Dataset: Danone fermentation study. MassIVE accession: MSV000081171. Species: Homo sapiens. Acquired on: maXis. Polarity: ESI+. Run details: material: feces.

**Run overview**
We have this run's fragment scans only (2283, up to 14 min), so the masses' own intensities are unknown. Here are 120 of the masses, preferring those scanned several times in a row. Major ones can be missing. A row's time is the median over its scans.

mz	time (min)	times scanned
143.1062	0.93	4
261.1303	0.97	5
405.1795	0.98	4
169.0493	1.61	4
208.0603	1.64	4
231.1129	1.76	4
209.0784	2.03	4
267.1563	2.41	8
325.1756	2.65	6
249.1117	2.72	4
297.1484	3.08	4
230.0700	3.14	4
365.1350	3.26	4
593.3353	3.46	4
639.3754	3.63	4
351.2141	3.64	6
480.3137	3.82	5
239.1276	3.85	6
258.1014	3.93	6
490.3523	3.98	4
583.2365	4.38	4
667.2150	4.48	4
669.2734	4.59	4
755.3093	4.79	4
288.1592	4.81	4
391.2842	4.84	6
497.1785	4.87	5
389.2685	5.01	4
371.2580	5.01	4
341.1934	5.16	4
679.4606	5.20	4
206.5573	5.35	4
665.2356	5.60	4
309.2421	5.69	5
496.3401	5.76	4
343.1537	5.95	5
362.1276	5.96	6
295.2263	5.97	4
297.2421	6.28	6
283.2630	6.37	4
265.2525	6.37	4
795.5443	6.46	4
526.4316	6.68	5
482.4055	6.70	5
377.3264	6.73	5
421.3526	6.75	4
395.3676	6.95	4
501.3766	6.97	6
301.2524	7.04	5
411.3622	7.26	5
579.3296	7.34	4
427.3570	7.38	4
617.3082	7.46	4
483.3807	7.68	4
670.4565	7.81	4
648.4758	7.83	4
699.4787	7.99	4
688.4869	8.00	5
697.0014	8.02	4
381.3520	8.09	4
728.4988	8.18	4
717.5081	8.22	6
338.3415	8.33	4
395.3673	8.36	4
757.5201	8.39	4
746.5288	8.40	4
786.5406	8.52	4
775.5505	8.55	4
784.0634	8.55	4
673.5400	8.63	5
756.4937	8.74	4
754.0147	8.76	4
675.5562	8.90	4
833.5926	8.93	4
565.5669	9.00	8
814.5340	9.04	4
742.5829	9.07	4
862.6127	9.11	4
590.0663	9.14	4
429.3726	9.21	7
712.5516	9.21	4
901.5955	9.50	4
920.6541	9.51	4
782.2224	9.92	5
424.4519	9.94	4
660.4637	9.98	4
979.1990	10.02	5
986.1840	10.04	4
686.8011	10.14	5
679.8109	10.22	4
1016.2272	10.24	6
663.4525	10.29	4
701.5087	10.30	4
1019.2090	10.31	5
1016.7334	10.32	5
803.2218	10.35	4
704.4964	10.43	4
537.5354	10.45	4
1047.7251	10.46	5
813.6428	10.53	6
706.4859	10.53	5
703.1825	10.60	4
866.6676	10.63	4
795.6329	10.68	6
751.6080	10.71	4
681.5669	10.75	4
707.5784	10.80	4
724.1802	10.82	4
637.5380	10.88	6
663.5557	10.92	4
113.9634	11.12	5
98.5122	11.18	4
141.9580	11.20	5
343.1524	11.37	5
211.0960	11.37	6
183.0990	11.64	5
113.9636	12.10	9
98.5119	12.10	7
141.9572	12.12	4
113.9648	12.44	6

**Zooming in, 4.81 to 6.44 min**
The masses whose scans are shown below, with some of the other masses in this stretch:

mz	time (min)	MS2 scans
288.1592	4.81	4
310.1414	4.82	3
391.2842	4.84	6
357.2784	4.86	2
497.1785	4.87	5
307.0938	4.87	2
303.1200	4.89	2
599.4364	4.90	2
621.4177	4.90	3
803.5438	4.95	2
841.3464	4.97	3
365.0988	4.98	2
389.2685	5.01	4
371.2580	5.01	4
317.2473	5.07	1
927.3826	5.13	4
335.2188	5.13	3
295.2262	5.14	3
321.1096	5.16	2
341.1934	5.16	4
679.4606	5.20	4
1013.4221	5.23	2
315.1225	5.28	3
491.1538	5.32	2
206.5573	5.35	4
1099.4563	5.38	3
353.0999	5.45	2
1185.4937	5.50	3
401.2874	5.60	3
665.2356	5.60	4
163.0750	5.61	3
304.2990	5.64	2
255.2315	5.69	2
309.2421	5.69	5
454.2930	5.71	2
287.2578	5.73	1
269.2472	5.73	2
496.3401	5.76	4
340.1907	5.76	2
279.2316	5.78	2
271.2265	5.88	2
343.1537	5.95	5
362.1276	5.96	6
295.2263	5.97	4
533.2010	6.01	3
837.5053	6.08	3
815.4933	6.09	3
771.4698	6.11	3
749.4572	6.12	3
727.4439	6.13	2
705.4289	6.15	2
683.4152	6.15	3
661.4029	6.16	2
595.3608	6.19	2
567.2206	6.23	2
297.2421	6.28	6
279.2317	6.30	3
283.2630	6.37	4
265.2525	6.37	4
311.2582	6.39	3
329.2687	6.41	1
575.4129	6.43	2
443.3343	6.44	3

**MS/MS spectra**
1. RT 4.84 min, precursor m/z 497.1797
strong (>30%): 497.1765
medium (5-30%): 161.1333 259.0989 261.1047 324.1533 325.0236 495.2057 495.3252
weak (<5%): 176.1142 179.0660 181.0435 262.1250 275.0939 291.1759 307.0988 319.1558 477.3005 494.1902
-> Tentative composition C25H30NaO9+. This scan alone may not settle the call.

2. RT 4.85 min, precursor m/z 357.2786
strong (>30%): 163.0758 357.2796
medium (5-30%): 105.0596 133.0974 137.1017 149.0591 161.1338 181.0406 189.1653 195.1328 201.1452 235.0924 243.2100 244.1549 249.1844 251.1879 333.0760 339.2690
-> Tentative composition C24H37O2+.

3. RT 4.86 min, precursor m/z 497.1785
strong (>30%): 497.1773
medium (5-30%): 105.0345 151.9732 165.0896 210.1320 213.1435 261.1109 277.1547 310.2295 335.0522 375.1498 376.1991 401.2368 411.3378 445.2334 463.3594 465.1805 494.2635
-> Tentative composition C25H30NaO9+. This scan alone may not settle the call.

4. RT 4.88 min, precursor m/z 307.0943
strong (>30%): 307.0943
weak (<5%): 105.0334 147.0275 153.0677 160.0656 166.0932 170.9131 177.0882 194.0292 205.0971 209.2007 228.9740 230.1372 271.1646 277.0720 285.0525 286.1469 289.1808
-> Tentative composition C17H16NaO4+. This scan alone may not settle the call.

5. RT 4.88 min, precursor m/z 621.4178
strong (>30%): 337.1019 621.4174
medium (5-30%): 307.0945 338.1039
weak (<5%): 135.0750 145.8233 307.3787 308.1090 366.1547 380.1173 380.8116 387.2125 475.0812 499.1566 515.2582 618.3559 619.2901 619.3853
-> Composition C30H62NaO11+; not identified further. Another ion of the same compound would help confirm this.

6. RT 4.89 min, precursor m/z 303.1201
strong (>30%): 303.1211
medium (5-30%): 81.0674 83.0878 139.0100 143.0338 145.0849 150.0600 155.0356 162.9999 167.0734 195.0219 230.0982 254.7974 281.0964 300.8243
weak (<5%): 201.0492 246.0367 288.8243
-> Tentative composition C15H20NaO5+. This scan alone may not settle the call.

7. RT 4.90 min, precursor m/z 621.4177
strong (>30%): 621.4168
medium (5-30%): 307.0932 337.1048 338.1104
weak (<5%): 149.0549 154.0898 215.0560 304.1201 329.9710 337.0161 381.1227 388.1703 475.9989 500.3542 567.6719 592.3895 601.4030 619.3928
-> Composition C30H62NaO11+; not identified further. Another ion of the same compound would help confirm this.

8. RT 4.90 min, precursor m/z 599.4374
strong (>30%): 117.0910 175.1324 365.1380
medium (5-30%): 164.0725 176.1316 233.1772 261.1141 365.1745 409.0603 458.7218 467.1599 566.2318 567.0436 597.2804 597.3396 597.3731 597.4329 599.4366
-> Composition C30H63O11+; not identified further. This scan alone may not settle the call. Much of the strong signal is not assigned to this ion.

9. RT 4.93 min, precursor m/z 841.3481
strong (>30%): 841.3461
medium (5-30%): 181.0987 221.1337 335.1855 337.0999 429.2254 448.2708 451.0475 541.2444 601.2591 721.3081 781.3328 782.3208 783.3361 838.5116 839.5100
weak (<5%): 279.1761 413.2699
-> Tentative composition C38H58NaO19+. This scan alone may not settle the call. Estimated probability 0.81.
Peaks: 221.1337 C17H17+; 279.1761 C20H23O+; 413.2699 C26H37O4+; 781.3328 C38H53O17+; 841.3461 C38H58NaO19+ (precursor)

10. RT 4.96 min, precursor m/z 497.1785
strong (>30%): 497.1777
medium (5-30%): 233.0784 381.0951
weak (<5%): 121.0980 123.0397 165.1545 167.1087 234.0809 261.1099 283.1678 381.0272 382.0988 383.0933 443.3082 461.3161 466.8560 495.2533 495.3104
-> Ion C25H30NaO9+, likely [M+Na]+ of C25H30O9; structure open. Estimated probability 0.89. Likely class: Benzene and substituted derivatives.
Peaks: 381.0951 C19H18NaO7+; 497.1777 C25H30NaO9+ (precursor)

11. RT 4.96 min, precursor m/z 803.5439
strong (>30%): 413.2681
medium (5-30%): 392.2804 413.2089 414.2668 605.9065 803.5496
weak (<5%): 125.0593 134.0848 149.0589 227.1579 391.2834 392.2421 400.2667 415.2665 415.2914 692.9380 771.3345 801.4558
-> Tentative composition C48H76NaO8+. Estimated probability 0.86. Likely class: Steroids and steroid derivatives.

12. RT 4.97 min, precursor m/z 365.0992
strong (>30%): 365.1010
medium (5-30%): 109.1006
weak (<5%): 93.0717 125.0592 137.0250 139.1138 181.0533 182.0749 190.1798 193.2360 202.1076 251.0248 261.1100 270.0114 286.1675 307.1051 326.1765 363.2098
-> Tentative composition C19H18NaO6+. This scan alone may not settle the call.

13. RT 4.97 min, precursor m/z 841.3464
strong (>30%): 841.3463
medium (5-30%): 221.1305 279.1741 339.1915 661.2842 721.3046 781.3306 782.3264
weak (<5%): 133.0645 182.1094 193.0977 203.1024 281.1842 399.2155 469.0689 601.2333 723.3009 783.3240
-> Tentative composition C38H58NaO19+. This scan alone may not settle the call. Estimated probability 0.81.
Peaks: 133.0645 C9H9O+; 203.1024 C11H16NaO2+; 339.1915 C20H28NaO3+; 469.0689 C12H21O19+; 661.2842 C32H46NaO13+; 841.3463 C38H58NaO19+ (precursor)

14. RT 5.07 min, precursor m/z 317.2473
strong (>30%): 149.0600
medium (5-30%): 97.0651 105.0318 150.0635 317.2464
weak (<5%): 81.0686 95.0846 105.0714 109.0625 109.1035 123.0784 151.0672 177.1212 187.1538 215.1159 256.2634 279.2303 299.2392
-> Composition C21H33O2+; not identified further. Estimated probability 0.91.
Candidates for C21H32O2 [M+H]+, with the chance of each: dodecyl 4-ethenylbenzoate, C=Cc1ccc(C(=O)OCCCCCCCCCCCC)cc1, p=0.10; methyl 4-[(E)-tridec-1-enyl]benzoate, CCCCCCCCCCCC=Cc1ccc(C(=O)OC)cc1, p=0.06; none of these, p=0.84
Peaks: 97.0651 C6H9O+; 149.0600 C9H9O2+; 279.2303 C18H31O2+; 317.2464 C21H33O2+ (precursor)

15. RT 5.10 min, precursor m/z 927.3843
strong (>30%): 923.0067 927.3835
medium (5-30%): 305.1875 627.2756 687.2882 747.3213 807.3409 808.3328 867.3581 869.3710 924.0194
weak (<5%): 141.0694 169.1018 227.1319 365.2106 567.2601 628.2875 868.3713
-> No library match. No confident formula. Mass differences fit C2H4O2 to 867.3581, C6H12O6 to 747.3213. By mass alone: 169.1018 C13H13+.

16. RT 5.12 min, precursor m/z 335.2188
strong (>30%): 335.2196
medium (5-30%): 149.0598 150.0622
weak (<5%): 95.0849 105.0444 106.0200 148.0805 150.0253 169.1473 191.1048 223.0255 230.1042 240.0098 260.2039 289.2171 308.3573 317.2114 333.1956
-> Composition C18H32NaO4+; not identified further. This scan alone may not settle the call.

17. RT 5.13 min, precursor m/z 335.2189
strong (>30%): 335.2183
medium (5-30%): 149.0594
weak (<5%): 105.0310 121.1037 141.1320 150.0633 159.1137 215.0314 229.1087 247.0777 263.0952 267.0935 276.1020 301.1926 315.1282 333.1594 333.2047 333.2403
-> Composition C18H32NaO4+; not identified further. This scan alone may not settle the call.

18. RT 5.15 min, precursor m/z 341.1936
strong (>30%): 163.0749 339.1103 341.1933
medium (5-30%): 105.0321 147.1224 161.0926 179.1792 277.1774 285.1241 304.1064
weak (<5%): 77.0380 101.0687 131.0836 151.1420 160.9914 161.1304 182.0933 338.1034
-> Tentative composition C18H29O6+. This scan alone may not settle the call. Estimated probability 0.74.
Peaks: 77.0380 C6H5+; 105.0321 C7H5O+; 163.0749 C10H11O2+; 179.1792 C13H23+; 277.1774 C17H25O3+; 341.1933 C18H29O6+ (precursor)

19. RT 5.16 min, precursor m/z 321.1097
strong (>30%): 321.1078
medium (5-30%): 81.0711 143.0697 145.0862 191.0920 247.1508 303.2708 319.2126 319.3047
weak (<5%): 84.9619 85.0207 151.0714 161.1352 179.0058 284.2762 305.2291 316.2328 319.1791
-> Tentative composition C18H18NaO4+. This scan alone may not settle the call.

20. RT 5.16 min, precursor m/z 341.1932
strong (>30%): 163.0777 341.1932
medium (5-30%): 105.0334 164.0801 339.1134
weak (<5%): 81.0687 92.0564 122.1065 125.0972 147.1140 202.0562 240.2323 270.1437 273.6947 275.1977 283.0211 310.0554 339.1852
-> Tentative composition C18H29O6+. This scan alone may not settle the call.

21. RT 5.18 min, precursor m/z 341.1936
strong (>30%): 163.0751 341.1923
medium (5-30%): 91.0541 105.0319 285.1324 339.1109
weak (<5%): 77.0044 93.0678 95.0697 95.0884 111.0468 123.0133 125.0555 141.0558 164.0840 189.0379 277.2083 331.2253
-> Tentative composition C18H29O6+. This scan alone may not settle the call. Estimated probability 0.74.
Peaks: 91.0541 C7H7+; 105.0319 C7H5O+; 141.0558 C7H9O3+; 163.0751 C10H11O2+; 189.0379 C7H9O6+; 285.1324 C14H21O6+; 341.1923 C18H29O6+ (precursor)

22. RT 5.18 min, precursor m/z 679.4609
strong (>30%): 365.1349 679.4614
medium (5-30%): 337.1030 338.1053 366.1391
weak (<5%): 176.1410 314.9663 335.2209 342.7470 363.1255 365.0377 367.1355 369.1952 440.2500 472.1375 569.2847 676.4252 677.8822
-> Tentative composition C33H68NaO12+. Another ion of the same compound would help confirm this.

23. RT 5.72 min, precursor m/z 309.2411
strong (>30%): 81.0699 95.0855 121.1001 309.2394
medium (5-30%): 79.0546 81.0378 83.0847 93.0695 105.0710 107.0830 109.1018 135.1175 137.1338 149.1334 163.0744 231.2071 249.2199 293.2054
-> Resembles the [M+H-H2O]+ spectrum of Avocadene 1-acetate (C=CCCCCCCCCCCCC(O)CC(O)COC(C)=O, m/z 311.2581); the precursor differs by -H2. Ion formula C19H33O3+. The formula is firmer than the structure.
Peaks: 79.0546 C6H7+; 81.0699 C6H9+; 83.0847 C6H11+; 93.0695 C7H9+; 95.0855 C7H11+; 105.0710 C8H9+; 109.1018 C8H13+; 121.1001 C9H13+; 135.1175 C10H15+; 149.1334 C11H17+; 249.2199 C17H29O+; 309.2394 C19H33O3+ (precursor)

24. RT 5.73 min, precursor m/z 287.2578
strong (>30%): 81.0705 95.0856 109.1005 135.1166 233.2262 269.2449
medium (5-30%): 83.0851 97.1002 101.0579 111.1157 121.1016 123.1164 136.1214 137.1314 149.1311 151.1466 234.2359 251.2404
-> Tentative composition C17H35O3+. Estimated probability 0.74.
Peaks: 81.0705 C6H9+; 83.0851 C6H11+; 95.0856 C7H11+; 97.1002 C7H13+; 109.1005 C8H13+; 111.1157 C8H15+; 121.1016 C9H13+; 123.1164 C9H15+; 135.1166 C10H15+; 137.1314 C10H17+; 149.1311 C11H17+; 151.1466 C11H19+; 233.2262 C17H29+; 269.2449 C17H33O2+

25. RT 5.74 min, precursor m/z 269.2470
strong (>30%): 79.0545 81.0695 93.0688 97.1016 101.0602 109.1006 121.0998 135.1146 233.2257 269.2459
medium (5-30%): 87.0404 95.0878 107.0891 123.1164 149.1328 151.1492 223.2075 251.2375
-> Composition C17H33O2+; not identified further. Estimated probability 1.00.
Peaks: 79.0545 C6H7+; 81.0695 C6H9+; 93.0688 C7H9+; 97.1016 C7H13+; 101.0602 C5H9O2+; 109.1006 C8H13+; 121.0998 C9H13+; 123.1164 C9H15+; 151.1492 C11H19+; 233.2257 C17H29+; 251.2375 C17H31O+; 269.2459 C17H33O2+ (precursor)

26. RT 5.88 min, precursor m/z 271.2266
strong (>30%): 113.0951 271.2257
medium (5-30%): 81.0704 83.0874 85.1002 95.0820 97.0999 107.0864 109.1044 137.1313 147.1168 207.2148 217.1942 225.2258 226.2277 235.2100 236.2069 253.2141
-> Composition C16H31O3+; not identified further. Estimated probability 0.97.
Peaks: 81.0704 C6H9+; 85.1002 C6H13+; 97.0999 C7H13+; 107.0864 C8H11+; 113.0951 C7H13O+; 137.1313 C10H17+; 147.1168 C11H15+; 217.1942 C16H25+; 253.2141 C16H29O2+; 271.2257 C16H31O3+ (precursor)

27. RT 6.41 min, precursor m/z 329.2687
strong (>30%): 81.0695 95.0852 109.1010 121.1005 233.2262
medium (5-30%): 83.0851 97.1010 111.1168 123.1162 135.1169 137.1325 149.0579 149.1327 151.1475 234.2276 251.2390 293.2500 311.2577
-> [M+H]+, C19H36O4, C=CCCCCCCCCCCCC(O)CC(O)COC(C)=O, Avocadene 1-acetate [level 2] Ambiguous: Avocadene 2-acetate fits too. Class: Lipids and lipid-like molecules / Fatty Acyls.
Peaks: 81.0695 C6H9+; 83.0851 C6H11+; 95.0852 C7H11+; 97.1010 C7H13+; 109.1010 C8H13+; 111.1168 C8H15+; 121.1005 C9H13+; 123.1162 C9H15+; 135.1169 C10H15+; 137.1325 C10H17+; 149.1327 C11H17+; 151.1475 C11H19+; 233.2262 C17H29+; 311.2577 C19H35O3+

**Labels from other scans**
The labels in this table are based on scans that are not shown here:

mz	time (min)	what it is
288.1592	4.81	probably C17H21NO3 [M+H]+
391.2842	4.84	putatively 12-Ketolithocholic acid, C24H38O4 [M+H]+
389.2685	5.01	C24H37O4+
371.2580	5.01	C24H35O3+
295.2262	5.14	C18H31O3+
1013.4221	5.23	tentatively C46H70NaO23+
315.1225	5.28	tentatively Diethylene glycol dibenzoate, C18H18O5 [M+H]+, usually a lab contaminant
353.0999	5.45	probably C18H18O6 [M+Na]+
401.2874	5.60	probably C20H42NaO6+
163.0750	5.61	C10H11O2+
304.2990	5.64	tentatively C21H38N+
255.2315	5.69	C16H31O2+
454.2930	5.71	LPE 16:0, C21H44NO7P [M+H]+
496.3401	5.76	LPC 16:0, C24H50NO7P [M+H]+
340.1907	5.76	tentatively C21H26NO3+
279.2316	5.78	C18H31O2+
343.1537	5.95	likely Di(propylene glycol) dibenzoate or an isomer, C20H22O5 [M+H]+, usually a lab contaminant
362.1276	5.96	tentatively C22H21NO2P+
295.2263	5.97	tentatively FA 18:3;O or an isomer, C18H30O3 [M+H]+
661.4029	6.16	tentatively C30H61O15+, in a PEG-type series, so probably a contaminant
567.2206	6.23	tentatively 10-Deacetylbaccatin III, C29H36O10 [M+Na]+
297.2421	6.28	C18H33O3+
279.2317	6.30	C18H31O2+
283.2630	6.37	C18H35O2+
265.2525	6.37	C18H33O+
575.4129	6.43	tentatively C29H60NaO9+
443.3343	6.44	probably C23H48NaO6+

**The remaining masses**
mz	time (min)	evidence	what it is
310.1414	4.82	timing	probably [M+Na]+ of the molecule that gives 288.1592 (C17H21NO3)
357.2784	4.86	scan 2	tentatively C24H37O2+
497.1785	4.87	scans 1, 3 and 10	probably C25H30O9 [M+Na]+
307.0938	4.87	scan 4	tentatively C17H16NaO4+
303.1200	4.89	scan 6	tentatively C15H20NaO5+
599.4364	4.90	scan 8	probably C30H63O11+ (the spectrum may be mixed)
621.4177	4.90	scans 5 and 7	probably C30H62NaO11+
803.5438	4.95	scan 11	tentatively C48H76NaO8+
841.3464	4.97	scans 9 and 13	tentatively C38H58NaO19+
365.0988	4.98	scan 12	tentatively C19H18NaO6+
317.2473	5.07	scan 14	C21H33O2+
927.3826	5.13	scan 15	unlabelled
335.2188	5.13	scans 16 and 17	probably C18H32NaO4+
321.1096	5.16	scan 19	tentatively C18H18NaO4+
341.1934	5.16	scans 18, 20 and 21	tentatively C18H29O6+
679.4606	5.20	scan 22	tentatively C33H68NaO12+
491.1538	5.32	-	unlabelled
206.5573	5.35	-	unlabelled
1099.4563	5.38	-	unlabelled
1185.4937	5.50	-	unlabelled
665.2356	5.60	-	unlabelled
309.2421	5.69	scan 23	C19H33O3+
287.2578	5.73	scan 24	tentatively C17H35O3+
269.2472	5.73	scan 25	C17H33O2+
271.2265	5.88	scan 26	C16H31O3+
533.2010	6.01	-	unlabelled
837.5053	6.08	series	probably an ethoxylated polymer, one of a series 44.026 Da apart in neutral mass
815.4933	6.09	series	probably an ethoxylated polymer, one of a series 44.026 Da apart in neutral mass
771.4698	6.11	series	probably an ethoxylated polymer, one of a series 44.026 Da apart in neutral mass
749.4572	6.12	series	probably an ethoxylated polymer, one of a series 44.026 Da apart in neutral mass
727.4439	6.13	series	probably an ethoxylated polymer, one of a series 44.026 Da apart in neutral mass
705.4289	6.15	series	probably an ethoxylated polymer, one of a series 44.026 Da apart in neutral mass
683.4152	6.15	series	probably an ethoxylated polymer, one of a series 44.026 Da apart in neutral mass
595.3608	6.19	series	probably an ethoxylated polymer, one of a series 44.026 Da apart in neutral mass
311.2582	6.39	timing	probably [M+H-H2O]+ of the molecule that gives 329.2687 (putatively Avocadene 1-acetate or an isomer)
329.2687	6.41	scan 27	putatively Avocadene 1-acetate or an isomer, C19H36O4 [M+H]+

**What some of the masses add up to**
- At 4.81 min, 2 masses probably come from one molecule, C17H21NO3: 288.1592 [M+H]+ and 310.1414 [M+Na]+.
- At 6.41 min, 2 masses probably come from one molecule, putatively Avocadene 1-acetate or an isomer (C19H36O4): 329.2687 [M+H]+ and 311.2582 [M+H-H2O]+.